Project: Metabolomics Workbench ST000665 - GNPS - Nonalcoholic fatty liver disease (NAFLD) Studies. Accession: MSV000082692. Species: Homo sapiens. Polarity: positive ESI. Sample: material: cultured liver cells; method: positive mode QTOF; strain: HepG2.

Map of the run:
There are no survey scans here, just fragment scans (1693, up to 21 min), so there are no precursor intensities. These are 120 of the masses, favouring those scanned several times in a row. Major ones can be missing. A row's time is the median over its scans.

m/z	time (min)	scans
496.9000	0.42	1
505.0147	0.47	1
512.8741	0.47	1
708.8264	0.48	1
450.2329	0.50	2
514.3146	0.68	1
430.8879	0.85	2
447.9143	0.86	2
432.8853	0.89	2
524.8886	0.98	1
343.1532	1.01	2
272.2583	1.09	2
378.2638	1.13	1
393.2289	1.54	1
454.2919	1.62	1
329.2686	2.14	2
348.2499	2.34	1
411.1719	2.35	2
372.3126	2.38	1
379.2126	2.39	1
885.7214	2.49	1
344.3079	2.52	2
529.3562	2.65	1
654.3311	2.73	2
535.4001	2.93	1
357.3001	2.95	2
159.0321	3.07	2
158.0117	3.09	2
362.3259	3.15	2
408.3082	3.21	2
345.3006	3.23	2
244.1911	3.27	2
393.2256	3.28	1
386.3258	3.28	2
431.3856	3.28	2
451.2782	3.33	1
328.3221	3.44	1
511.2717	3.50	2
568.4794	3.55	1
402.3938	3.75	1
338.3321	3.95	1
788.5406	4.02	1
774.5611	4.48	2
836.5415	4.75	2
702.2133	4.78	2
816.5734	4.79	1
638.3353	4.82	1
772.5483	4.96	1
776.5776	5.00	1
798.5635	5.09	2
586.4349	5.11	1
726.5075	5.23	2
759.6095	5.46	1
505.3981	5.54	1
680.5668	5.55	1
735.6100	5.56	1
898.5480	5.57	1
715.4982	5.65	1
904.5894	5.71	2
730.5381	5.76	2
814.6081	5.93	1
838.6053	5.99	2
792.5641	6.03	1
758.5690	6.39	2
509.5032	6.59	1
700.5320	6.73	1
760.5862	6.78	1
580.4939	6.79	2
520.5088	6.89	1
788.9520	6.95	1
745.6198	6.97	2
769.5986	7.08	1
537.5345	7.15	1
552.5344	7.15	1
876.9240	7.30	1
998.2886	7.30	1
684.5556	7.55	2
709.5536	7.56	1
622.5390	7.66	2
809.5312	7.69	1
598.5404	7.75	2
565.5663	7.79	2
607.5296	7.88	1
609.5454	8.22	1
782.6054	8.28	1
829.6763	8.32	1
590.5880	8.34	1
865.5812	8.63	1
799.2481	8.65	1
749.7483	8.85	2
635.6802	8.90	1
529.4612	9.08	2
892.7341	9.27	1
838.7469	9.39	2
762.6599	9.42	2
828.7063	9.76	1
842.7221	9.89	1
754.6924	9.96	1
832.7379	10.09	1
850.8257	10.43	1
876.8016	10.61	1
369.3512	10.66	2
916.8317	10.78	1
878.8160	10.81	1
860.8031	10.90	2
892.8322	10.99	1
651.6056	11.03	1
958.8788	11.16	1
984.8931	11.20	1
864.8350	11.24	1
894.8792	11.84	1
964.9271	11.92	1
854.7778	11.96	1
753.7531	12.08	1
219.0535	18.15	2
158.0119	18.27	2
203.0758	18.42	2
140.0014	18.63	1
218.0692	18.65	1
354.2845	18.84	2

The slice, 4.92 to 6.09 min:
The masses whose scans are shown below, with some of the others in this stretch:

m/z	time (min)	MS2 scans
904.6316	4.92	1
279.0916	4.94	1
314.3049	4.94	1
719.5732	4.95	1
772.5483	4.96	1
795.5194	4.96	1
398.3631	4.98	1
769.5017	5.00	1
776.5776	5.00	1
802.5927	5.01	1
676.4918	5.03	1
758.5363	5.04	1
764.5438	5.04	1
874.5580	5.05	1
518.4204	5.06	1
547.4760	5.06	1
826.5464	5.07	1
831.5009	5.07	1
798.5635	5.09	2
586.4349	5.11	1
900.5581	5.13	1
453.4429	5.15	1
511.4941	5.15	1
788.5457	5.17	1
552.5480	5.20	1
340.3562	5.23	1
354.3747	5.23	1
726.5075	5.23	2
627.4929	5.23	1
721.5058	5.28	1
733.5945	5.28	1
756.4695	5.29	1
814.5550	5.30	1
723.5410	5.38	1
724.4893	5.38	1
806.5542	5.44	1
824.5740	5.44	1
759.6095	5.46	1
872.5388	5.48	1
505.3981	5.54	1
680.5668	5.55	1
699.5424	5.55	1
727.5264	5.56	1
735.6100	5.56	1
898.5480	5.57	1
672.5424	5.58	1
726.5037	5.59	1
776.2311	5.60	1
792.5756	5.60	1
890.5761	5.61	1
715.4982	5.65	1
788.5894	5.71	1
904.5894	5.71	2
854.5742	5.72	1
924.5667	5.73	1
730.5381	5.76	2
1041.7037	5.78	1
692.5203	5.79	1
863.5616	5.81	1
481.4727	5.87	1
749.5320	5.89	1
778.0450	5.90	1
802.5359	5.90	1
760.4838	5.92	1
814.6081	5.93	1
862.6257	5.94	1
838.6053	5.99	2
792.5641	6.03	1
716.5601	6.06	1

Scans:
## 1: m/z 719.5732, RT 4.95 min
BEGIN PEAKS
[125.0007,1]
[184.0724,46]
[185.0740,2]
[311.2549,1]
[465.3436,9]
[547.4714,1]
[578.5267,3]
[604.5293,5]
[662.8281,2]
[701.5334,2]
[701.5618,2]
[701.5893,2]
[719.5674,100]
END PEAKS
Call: Ranked ion formulas (unconfirmed): C39H80N2O7P+, score 0.17.

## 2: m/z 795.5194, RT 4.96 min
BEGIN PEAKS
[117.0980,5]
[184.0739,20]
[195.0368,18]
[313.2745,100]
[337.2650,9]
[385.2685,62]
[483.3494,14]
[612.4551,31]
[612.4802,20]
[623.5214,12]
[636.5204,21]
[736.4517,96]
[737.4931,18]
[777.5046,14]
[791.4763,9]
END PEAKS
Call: Best ion formula, uncertain: C44H76O10P+. This ion alone may not settle the call. Confidence 0.76.

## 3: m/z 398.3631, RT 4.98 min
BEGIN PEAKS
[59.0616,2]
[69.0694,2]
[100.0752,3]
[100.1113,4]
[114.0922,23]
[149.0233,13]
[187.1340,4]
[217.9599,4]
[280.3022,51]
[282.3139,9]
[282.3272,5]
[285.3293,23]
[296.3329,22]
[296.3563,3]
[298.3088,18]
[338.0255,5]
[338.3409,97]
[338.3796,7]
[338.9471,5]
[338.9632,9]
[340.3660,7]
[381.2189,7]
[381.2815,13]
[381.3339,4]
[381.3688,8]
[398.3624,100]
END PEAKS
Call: Assigned ions: 338.3409 C22H44NO+, 280.3022 C19H38N+, 114.0922 C6H12NO+. C24H48NO3+; most likely C24H47NO3 as [M+H]+. No structure assigned. Confidence 0.87.

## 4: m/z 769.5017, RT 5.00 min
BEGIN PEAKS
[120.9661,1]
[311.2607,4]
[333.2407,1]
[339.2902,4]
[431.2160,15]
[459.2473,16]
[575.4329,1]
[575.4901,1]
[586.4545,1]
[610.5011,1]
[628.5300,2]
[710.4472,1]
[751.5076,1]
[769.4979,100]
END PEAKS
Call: Best ion formula, uncertain: C40H75NaO10P+. Confidence 0.69. Likely class: Glycerophospholipids.

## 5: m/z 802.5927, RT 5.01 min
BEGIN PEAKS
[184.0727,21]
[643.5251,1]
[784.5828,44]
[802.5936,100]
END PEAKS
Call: Losses from the precursor: H2O to 784.5828. Probably PC 36:2;O, C44H84NO9P, as [M+H]+. A better scan would help confirm this. Confidence 0.73.

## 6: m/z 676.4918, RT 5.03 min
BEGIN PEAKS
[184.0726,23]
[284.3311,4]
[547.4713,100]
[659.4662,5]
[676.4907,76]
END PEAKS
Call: Probably PC 28:1, C36H70NO8P, as [M+H]+. Confidence 0.84.

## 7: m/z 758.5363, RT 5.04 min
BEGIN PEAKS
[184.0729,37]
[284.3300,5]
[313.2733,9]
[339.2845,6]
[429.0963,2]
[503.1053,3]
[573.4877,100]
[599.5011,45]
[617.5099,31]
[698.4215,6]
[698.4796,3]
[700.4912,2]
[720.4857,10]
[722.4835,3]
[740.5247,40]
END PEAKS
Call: Losses from the precursor: H2O to 740.5247. Peaks explained: 599.5011 C39H67O4+, 573.4877 C37H65O4+. Best ion formula, uncertain: C41H77NO9P+. Confidence 0.65.

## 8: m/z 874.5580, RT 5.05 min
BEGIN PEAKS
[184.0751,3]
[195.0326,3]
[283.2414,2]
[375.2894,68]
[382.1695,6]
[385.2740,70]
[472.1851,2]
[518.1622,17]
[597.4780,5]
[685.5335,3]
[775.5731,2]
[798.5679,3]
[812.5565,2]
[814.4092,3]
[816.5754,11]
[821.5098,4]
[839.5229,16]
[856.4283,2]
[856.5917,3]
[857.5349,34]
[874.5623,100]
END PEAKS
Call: Losses from the precursor: NH3 to 857.5349, H2O + NH3 to 839.5229.

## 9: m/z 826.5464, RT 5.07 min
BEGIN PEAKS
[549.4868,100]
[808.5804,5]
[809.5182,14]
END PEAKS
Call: Level 3: PI 32:1 | C41H77O13P | [M+NH4]+.

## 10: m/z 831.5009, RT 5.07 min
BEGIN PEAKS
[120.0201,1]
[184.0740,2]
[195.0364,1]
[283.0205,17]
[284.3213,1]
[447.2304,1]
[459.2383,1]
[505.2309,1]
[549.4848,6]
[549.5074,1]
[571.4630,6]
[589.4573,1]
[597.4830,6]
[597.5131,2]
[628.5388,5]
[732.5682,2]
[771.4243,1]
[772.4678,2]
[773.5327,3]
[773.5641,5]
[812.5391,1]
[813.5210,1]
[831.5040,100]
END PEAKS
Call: Appears at about the same time as scan 9, and the two masses fit one molecule, C41H77O13P, as [M+NH4]+ there and [M+Na]+ here. The ion is then C41H77NaO13P+.

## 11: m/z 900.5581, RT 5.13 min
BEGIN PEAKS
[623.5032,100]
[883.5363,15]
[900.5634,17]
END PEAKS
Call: Losses from the precursor: NH3 to 883.5363. C47H83NO13P+; most likely C47H79O13P as [M+NH4]+. No structure assigned. Confidence 0.90. Likely class: Glycerophospholipids.

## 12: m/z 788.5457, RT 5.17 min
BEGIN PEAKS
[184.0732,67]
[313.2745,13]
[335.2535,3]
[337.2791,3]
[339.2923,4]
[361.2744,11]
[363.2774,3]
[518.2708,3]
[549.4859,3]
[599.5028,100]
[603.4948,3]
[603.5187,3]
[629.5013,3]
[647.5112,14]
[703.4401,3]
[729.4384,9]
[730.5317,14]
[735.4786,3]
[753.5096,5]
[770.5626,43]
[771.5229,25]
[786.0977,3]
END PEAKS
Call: Losses from the precursor: NH3 to 771.5229. Fragments: 599.5028 C39H67O4+, 184.0732 C5H15NO4P+. Best ion formula, uncertain: C42H79NO10P+. Confidence 0.86.

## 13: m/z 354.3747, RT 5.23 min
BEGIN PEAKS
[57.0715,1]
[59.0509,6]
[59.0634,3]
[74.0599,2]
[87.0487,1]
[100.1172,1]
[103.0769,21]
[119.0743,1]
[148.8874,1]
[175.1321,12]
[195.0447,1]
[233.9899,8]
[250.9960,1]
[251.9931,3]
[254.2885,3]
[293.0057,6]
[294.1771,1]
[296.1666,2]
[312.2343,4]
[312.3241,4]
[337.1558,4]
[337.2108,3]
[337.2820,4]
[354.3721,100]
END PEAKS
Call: Best ion formula, uncertain: C23H48NO+. A better scan would help confirm this.

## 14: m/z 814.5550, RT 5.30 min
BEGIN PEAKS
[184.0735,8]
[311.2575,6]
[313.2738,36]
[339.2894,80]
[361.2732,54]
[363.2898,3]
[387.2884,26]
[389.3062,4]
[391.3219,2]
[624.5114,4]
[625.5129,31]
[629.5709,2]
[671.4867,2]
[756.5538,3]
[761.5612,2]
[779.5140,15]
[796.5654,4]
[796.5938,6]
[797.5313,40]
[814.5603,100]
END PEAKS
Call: Losses from the precursor: NH3 to 797.5313. C44H81NO10P+; most likely C44H77O10P as [M+NH4]+. No structure assigned. Confidence 0.90. Likely class: Glycerophospholipids.

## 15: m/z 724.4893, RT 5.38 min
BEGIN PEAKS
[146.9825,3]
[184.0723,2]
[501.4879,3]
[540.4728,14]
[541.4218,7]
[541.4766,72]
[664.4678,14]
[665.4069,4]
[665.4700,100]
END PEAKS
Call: Losses from the precursor: C2H4O2 to 664.4678. Best ion formula, uncertain: C38H72NNaO8P+.

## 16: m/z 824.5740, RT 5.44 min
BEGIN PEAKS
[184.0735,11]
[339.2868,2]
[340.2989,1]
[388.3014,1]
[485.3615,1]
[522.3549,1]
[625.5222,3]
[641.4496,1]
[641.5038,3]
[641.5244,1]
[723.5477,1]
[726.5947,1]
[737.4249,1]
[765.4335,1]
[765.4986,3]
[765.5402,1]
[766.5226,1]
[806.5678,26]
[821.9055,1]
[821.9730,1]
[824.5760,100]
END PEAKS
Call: Losses from the precursor: H2O to 806.5678, C3H9N to 765.4986. A weak lead: PC 38:5;O, C46H82NO9P, [M+H]+. Confidence 0.56.

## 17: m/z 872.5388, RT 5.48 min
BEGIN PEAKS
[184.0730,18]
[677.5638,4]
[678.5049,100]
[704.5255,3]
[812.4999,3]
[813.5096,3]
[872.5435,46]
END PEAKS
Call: Best ion formula, uncertain: C47H80NNaO10P+. This ion alone may not settle the call.

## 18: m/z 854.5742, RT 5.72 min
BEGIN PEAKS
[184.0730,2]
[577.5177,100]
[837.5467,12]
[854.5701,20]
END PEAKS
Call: Losses from the precursor: NH3 to 837.5467. A weak lead: PI 34:1, C43H81O13P, [M+NH4]+. Confidence 0.58.

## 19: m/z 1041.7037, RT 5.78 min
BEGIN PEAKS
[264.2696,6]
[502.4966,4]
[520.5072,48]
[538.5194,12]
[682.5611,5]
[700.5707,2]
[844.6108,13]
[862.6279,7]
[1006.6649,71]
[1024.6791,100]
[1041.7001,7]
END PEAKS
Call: Losses from the precursor: NH3 to 1024.6791, H2O + NH3 to 1006.6649. Assigned ions: 1024.6791 C52H98NO18+, 1006.6649 C52H96NO17+. C52H101N2O18+; most likely C52H97NO18 as [M+NH4]+. No structure assigned. Confidence 0.98. Likely class: Sphingolipids.

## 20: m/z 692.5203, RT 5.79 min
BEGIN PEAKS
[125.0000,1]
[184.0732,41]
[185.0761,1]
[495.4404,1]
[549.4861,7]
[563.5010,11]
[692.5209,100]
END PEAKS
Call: Fragments: 563.5010 C36H67O4+, 549.4861 C35H65O4+, 184.0732 C5H15NO4P+. [M+H]+ of PC 29:0, C37H74NO8P (rule-based lipid annotation).

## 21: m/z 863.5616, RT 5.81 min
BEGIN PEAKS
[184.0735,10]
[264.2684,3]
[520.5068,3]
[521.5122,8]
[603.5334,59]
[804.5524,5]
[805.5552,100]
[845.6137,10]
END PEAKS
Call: A weak lead: PI 36:2, C45H83O13P, [M+H]+. This ion alone may not settle the call. Confidence 0.51.

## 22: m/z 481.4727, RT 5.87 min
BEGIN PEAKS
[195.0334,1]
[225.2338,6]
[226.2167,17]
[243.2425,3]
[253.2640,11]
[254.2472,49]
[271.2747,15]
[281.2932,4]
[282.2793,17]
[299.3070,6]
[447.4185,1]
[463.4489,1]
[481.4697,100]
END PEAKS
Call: Ranked ion formulas (unconfirmed): C30H61N2O2+, score 0.87. If right, neutral C30H60N2O2, [M+H]+.

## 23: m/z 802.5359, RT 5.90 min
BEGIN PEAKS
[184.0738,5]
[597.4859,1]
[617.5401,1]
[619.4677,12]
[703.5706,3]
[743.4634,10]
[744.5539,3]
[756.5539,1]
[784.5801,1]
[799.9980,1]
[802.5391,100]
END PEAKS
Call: Losses from the precursor: C3H9N to 743.4634. Probably PC 36:5, C44H78NO8P, as [M+Na]+. Confidence 0.82.

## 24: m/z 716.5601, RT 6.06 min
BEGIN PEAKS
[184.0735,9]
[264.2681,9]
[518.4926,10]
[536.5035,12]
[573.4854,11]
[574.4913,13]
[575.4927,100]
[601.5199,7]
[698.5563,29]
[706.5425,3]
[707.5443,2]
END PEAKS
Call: Ranked ion formulas (unconfirmed): C47H74NO4+, score 0.27.

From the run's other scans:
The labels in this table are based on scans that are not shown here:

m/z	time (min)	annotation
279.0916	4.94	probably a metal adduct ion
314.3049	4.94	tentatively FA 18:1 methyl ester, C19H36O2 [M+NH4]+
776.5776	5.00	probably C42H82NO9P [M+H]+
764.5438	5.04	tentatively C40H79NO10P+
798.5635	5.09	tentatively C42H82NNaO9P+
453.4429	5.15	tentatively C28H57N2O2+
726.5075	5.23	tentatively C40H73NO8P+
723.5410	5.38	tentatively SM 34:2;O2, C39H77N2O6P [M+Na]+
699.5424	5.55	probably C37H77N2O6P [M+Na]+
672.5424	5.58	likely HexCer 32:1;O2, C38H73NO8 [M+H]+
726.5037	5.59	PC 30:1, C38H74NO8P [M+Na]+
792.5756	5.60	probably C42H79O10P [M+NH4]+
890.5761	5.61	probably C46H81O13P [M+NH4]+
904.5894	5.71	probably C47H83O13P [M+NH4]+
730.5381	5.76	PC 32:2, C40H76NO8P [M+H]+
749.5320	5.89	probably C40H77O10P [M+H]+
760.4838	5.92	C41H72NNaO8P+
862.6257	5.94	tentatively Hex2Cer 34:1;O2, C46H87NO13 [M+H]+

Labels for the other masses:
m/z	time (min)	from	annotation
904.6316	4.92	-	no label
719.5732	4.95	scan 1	no label
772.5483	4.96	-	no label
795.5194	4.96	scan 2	tentatively C44H76O10P+
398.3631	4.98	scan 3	probably C24H47NO3 [M+H]+
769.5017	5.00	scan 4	tentatively C40H75NaO10P+
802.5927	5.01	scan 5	likely PC 36:2;O, C44H84NO9P [M+H]+
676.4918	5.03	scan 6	likely PC 28:1, C36H70NO8P [M+H]+
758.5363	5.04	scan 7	tentatively C41H77NO9P+
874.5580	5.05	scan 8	no label
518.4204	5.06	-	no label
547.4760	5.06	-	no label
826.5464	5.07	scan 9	PI 32:1, C41H77O13P [M+NH4]+
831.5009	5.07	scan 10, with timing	probably [M+Na]+ of the molecule that gives 826.5464 (PI 32:1)
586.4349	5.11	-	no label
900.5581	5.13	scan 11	probably C47H79O13P [M+NH4]+
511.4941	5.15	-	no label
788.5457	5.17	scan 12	tentatively C42H79NO10P+
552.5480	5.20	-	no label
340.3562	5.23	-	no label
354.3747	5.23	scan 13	tentatively C23H48NO+
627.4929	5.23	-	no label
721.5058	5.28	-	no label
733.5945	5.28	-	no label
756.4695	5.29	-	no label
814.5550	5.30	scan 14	probably C44H77O10P [M+NH4]+
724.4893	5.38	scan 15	tentatively C38H72NNaO8P+
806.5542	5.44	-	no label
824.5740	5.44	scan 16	tentatively PC 38:5;O, C46H82NO9P [M+H]+
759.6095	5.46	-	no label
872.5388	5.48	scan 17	tentatively C47H80NNaO10P+
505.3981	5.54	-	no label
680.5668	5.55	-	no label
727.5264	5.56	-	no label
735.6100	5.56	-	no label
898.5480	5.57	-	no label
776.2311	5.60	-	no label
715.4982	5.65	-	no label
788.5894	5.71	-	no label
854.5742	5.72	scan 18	tentatively PI 34:1, C43H81O13P [M+NH4]+
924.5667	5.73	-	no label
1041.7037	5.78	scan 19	probably C52H97NO18 [M+NH4]+
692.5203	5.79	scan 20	PC 29:0, C37H74NO8P [M+H]+
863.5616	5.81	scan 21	tentatively PI 36:2, C45H83O13P [M+H]+
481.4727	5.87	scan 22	no label
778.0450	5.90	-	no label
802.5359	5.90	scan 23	likely PC 36:5, C44H78NO8P [M+Na]+
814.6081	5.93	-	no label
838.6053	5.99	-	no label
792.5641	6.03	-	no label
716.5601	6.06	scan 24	no label

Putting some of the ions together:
- At 5.07 min, 2 masses probably come from one molecule, PI 32:1 (C41H77O13P): 826.5464 [M+NH4]+ and 831.5009 [M+Na]+.